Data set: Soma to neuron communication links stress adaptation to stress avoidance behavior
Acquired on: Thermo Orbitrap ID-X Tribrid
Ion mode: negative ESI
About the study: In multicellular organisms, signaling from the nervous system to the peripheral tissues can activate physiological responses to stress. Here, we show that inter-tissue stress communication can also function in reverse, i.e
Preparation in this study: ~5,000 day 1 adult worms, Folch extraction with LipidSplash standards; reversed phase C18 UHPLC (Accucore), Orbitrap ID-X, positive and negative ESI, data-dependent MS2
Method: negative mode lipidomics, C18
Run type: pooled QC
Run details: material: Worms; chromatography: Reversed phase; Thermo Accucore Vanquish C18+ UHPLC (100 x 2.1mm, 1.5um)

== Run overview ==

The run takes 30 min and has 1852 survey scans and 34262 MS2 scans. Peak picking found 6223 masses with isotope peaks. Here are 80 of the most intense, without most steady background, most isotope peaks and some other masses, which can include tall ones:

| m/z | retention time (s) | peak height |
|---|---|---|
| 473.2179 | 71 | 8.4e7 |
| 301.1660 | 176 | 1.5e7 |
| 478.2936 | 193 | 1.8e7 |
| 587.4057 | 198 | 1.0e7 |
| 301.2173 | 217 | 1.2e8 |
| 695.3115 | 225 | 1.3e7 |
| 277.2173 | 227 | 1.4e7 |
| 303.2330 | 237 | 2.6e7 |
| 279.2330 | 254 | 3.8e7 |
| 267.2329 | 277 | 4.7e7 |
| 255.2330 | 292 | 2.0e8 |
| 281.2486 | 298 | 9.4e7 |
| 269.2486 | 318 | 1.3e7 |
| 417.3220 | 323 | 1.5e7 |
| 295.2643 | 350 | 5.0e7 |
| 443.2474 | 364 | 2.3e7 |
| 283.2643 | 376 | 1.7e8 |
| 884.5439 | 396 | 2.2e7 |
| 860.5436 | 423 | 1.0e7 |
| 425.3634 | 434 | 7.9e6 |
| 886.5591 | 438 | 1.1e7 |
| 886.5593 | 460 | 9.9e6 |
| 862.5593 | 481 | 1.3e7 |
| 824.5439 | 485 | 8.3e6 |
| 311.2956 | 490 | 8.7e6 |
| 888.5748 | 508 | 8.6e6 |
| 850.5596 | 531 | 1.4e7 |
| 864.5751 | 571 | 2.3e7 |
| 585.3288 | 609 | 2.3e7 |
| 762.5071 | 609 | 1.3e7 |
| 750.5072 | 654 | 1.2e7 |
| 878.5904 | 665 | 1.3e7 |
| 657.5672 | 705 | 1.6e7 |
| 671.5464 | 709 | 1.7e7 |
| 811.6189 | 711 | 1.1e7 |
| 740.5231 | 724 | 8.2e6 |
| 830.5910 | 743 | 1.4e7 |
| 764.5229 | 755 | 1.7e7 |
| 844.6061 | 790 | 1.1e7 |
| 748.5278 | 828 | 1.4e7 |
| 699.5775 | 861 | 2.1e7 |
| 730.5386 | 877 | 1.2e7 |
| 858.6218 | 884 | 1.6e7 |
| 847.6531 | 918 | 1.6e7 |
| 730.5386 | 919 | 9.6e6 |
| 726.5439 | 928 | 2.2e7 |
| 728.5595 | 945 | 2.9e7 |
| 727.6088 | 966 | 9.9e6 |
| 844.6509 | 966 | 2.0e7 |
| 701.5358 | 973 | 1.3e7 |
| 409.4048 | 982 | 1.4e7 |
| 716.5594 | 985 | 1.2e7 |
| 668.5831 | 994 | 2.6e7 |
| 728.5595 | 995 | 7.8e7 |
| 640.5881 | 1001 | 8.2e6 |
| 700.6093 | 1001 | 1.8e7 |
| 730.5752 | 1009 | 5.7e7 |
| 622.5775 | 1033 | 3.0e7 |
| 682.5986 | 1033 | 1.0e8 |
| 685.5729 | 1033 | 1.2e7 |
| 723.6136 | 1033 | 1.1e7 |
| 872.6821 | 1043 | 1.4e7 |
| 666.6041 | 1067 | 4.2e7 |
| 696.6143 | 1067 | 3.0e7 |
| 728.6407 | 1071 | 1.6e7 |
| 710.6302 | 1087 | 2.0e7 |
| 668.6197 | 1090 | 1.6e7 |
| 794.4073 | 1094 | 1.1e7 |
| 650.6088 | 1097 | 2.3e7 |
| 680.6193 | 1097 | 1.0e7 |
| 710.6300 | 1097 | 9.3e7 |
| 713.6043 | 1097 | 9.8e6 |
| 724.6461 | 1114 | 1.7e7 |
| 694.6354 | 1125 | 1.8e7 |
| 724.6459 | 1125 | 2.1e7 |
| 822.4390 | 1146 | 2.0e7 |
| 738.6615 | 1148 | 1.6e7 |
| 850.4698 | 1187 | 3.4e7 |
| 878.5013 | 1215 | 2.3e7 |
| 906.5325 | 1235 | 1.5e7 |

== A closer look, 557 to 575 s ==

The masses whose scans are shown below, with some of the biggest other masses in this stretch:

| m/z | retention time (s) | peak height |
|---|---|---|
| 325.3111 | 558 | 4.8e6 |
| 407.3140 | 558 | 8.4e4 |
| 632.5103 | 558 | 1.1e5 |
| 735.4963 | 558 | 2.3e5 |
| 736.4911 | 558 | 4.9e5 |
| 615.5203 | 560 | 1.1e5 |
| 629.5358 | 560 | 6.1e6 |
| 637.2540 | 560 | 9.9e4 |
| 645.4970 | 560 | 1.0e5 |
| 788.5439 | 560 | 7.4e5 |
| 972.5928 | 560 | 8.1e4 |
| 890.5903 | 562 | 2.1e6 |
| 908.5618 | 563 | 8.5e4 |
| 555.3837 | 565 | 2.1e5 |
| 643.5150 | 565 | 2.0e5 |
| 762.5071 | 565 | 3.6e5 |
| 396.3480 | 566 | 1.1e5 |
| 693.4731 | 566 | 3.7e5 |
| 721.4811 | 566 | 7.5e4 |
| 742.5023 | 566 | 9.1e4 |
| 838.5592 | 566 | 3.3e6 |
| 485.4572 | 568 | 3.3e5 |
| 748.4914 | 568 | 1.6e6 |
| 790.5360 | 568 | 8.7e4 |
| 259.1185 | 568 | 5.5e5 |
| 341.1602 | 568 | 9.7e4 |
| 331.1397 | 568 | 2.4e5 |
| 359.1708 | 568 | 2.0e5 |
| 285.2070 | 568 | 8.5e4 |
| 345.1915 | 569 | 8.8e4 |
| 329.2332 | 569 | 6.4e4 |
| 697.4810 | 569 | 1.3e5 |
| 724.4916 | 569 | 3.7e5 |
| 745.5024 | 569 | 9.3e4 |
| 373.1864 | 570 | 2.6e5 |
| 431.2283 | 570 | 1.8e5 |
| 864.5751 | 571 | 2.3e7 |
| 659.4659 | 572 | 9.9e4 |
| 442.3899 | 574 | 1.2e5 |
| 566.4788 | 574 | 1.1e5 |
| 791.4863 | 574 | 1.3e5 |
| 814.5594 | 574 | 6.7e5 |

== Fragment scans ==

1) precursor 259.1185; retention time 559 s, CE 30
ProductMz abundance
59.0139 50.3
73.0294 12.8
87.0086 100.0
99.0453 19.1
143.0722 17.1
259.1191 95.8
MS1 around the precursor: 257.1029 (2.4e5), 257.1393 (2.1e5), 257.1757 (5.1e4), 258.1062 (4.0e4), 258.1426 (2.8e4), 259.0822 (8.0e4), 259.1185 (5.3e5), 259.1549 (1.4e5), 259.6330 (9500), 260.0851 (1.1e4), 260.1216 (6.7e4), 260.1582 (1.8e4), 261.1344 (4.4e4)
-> Ion formula C12H19O6-; adduct and structure open.
Peak formulas, by exact mass:
  259.1191 C12H19O6- precursor
  143.0722 C7H11O3-
  99.0453 C5H7O2-
  87.0086 C3H3O3-
  73.0294 C3H5O2-
  59.0139 C2H3O2-

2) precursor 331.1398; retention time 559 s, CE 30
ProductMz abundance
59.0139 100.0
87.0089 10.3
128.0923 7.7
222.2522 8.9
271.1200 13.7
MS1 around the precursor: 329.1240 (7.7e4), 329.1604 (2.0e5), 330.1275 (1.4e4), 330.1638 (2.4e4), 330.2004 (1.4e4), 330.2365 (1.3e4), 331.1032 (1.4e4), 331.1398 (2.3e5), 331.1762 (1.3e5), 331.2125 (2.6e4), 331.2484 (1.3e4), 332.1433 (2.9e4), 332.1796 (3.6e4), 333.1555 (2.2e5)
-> Ion formula C15H23O8-; adduct and structure open.
Peak formulas, by exact mass:
  87.0089 C3H3O3-
  59.0139 C2H3O2-

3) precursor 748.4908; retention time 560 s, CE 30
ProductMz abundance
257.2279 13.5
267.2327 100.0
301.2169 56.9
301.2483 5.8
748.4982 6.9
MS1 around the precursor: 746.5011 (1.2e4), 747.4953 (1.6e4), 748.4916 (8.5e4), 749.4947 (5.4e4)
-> C42H71NO8P-; most likely C42H72NO8P as [M-H]-. No structure assigned. Class: Glycerophospholipids.
Peak formulas, by exact mass:
  748.4982 C42H71NO8P- precursor
  301.2169 C20H29O2-
  267.2327 C17H31O2-
  257.2279 C19H29-

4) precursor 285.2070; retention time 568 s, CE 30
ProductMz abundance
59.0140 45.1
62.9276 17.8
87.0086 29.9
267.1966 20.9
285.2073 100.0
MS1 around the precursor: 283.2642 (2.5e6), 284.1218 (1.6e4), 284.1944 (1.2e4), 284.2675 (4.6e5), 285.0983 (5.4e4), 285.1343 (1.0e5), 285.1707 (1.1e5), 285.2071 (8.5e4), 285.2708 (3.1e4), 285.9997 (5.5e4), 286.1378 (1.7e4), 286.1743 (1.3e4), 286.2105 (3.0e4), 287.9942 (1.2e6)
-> Ion formula C16H29O4-; adduct and structure open.
Peak formulas, by exact mass:
  285.2073 C16H29O4- precursor
  267.1966 C16H27O3- loss of H2O
  87.0086 C3H3O3-
  59.0140 C2H3O2-

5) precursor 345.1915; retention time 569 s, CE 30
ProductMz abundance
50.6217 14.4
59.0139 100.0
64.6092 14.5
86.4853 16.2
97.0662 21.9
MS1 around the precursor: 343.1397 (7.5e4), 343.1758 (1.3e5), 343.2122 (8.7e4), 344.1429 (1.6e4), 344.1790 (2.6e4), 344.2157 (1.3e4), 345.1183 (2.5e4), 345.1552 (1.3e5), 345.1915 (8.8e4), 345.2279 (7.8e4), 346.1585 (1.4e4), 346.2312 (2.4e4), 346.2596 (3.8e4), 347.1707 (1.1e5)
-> Ion formula C17H29O7-; adduct and structure open. The spectrum may be mixed.
Peak formulas, by exact mass:
  97.0662 C6H9O-
  59.0139 C2H3O2-

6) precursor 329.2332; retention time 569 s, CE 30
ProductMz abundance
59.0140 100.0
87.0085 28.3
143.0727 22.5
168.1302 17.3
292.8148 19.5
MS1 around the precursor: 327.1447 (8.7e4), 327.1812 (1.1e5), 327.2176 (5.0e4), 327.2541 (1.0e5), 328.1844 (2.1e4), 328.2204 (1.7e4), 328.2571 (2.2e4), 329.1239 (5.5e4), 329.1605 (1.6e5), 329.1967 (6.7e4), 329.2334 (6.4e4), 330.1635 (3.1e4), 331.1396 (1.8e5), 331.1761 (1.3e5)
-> Ion formula C18H33O5-; adduct and structure open.
Peak formulas, by exact mass:
  87.0085 C3H3O3-
  59.0140 C2H3O2-

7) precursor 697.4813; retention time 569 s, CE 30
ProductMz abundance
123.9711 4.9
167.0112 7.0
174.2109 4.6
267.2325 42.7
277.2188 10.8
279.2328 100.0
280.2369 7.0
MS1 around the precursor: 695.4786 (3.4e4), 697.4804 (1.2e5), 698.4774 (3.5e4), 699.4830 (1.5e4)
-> C39H70O8P-; most likely C39H71O8P as [M-H]-. No structure assigned. Class: Glycerophospholipids.
Candidates for C39H71O8P [M-H]-, with the chance of each:
  CCCCCC=CCC=CCCCCCCCC(=O)OC(COC(=O)CCCCCCCC=CCCCCCCC)COP(=O)(O)OC, p=0.44
  CCC=CCC=CCC=CCCCCCCCCCC(=O)OC(COC(=O)CCCCCCCCCCCCCC)COP(=O)(O)OC, p=0.07
  CCCCC=CCC=CCCCCCCCC(=O)OC(COC(=O)CCCCCCCC=CCCCCCCCC)COP(=O)(O)OC, p=0.04
  none of these, p=0.45
Peak formulas, by exact mass:
  279.2328 C18H31O2-
  267.2325 C17H31O2-
  167.0112 C4H8O5P-

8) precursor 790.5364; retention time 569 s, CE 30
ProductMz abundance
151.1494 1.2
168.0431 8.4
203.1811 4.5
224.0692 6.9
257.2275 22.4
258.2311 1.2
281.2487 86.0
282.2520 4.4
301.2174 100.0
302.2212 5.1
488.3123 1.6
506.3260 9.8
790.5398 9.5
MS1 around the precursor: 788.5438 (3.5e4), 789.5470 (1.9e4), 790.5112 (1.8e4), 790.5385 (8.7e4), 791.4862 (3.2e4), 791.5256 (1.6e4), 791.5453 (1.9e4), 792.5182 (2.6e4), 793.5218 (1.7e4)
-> Ion formula C45H77NO8P-; adduct and structure open. Class: Glycerophospholipids.
Peak formulas, by exact mass:
  790.5398 C45H77NO8P- precursor
  506.3260 C25H49NO7P-
  301.2174 C20H29O2-
  281.2487 C18H33O2-
  257.2275 C19H29-
  224.0692 C7H15NO5P-
  203.1811 C15H23-
  168.0431 C4H11NO4P-

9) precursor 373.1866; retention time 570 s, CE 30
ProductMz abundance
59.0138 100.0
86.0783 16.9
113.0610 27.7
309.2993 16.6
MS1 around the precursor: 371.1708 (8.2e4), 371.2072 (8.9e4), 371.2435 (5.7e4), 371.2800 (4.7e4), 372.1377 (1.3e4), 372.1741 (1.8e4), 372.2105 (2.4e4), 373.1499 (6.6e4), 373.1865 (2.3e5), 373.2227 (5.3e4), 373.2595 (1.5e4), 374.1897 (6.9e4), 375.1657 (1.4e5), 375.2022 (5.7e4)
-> Ion formula probably C18H29O8-.
Peak formulas, by exact mass:
  113.0610 C6H9O2-
  59.0138 C2H3O2-

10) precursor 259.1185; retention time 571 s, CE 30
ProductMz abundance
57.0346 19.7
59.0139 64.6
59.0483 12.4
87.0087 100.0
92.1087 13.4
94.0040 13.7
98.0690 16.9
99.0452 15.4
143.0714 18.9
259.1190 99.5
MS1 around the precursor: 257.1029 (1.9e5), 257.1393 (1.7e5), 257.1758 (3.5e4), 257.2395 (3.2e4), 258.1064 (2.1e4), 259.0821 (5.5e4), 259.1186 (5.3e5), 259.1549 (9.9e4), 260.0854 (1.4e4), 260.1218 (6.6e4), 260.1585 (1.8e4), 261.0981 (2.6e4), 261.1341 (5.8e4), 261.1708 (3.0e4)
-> Ion formula C12H19O6-; adduct and structure open.
Peak formulas, by exact mass:
  259.1190 C12H19O6- precursor
  143.0714 C7H11O3-
  99.0452 C5H7O2-
  87.0087 C3H3O3-
  59.0139 C2H3O2-
  57.0346 C3H5O-

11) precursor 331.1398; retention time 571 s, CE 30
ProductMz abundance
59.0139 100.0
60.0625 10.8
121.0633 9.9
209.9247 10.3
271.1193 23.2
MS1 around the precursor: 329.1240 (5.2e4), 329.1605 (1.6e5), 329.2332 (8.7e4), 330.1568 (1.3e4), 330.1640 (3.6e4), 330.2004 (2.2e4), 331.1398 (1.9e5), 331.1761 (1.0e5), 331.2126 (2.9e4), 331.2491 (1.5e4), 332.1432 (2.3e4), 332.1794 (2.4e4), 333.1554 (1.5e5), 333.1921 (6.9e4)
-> Ion formula C15H23O8-; adduct and structure open.
Peak formulas, by exact mass:
  271.1193 C13H19O6- loss of C2H4O2
  59.0139 C2H3O2-

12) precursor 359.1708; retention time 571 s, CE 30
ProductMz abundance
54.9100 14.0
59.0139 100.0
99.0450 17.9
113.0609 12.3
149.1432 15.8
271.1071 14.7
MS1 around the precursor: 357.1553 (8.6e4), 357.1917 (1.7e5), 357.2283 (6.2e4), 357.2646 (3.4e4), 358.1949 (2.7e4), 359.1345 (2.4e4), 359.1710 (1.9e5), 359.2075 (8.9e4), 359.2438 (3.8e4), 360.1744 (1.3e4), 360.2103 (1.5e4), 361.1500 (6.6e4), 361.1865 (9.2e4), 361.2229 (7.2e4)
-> Ion formula probably C17H27O8-.
Peak formulas, by exact mass:
  113.0609 C6H9O2-
  99.0450 C5H7O2-
  59.0139 C2H3O2-

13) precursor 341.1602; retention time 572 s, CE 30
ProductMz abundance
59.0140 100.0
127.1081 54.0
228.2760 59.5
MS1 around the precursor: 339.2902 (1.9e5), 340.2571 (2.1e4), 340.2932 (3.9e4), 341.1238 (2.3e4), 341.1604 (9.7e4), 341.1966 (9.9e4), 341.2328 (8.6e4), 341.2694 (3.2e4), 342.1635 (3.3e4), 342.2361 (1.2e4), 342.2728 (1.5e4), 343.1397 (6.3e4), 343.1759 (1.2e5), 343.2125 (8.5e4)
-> Ion formula probably C17H25O7-. The spectrum may be mixed.

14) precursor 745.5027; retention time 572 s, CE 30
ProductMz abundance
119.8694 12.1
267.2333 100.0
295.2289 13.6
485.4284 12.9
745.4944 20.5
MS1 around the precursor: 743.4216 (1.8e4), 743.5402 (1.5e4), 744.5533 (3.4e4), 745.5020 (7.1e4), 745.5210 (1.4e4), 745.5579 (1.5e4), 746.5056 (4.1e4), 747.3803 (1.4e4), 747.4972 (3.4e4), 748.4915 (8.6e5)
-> C40H74O10P-; most likely C40H75O10P as [M-H]-. No structure assigned. Class: Glycerophospholipids. A better scan would help confirm this.
Peak formulas, by exact mass:
  745.4944 C40H74O10P- precursor
  267.2333 C17H31O2-

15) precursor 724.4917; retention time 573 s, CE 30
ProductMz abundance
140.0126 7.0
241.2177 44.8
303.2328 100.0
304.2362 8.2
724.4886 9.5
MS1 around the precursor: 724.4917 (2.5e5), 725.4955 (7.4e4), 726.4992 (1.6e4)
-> C40H71NO8P-; most likely C40H72NO8P as [M-H]-. No structure assigned. Class: Glycerophospholipids.
Peak formulas, by exact mass:
  724.4886 C40H71NO8P- precursor
  303.2328 C20H31O2-
  241.2177 C15H29O2-
  140.0126 C2H7NO4P-

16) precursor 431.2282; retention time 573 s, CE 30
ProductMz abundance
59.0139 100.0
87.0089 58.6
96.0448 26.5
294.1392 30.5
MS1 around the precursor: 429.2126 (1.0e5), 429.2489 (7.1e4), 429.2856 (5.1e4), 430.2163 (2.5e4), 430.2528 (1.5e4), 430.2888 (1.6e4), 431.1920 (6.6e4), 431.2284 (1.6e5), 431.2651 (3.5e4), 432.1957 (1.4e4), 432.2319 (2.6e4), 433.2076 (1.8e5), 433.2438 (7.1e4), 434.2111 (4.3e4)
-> Ion formula probably C21H35O9-.
Peak formulas, by exact mass:
  87.0089 C3H3O3-
  59.0139 C2H3O2-

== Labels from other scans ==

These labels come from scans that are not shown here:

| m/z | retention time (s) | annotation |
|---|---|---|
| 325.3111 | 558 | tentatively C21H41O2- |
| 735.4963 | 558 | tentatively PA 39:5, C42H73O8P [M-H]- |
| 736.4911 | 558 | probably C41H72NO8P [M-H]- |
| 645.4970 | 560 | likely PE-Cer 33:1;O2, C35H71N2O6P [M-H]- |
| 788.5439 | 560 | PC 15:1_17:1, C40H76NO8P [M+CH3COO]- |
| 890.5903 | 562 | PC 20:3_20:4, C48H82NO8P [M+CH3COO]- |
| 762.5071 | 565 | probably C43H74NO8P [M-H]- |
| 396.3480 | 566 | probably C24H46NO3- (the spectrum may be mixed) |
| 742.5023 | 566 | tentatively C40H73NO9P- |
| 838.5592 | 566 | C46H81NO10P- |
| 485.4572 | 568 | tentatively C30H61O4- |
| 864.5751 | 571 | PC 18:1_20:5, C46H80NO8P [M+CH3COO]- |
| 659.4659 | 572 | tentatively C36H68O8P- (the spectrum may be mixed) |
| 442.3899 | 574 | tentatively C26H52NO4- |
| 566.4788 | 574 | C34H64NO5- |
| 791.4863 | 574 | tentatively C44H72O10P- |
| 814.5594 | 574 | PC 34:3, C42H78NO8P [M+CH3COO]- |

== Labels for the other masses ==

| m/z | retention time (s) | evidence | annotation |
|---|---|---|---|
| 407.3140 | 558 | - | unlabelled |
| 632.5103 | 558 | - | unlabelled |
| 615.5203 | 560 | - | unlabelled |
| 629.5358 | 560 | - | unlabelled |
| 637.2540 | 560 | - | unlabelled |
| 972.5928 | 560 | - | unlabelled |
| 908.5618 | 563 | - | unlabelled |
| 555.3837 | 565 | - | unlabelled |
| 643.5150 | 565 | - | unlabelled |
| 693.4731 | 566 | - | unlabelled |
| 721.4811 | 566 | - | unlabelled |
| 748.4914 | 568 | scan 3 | probably C42H72NO8P [M-H]- |
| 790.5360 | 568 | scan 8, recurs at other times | C45H77NO8P- (perhaps background, or a peak's tail) |
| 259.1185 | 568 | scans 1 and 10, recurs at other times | C12H19O6- (perhaps background, or a peak's tail) |
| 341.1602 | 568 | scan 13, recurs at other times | tentatively C17H25O7- (the spectrum may be mixed) (perhaps background, or a peak's tail) |
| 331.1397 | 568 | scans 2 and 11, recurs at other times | C15H23O8- (perhaps background, or a peak's tail) |
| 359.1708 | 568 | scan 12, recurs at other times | tentatively C17H27O8- (perhaps background, or a peak's tail) |
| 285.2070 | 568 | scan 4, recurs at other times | C16H29O4- (perhaps background, or a peak's tail) |
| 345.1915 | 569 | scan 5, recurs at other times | C17H29O7- (the spectrum may be mixed) (perhaps background, or a peak's tail) |
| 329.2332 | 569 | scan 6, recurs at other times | C18H33O5- (perhaps background, or a peak's tail) |
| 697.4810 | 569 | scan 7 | probably C39H71O8P [M-H]- |
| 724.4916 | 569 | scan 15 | probably C40H72NO8P [M-H]- |
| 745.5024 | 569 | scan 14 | probably C40H75O10P [M-H]- |
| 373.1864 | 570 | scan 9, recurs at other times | tentatively C18H29O8- (perhaps background, or a peak's tail) |
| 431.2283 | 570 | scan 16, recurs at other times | tentatively C21H35O9- (perhaps background, or a peak's tail) |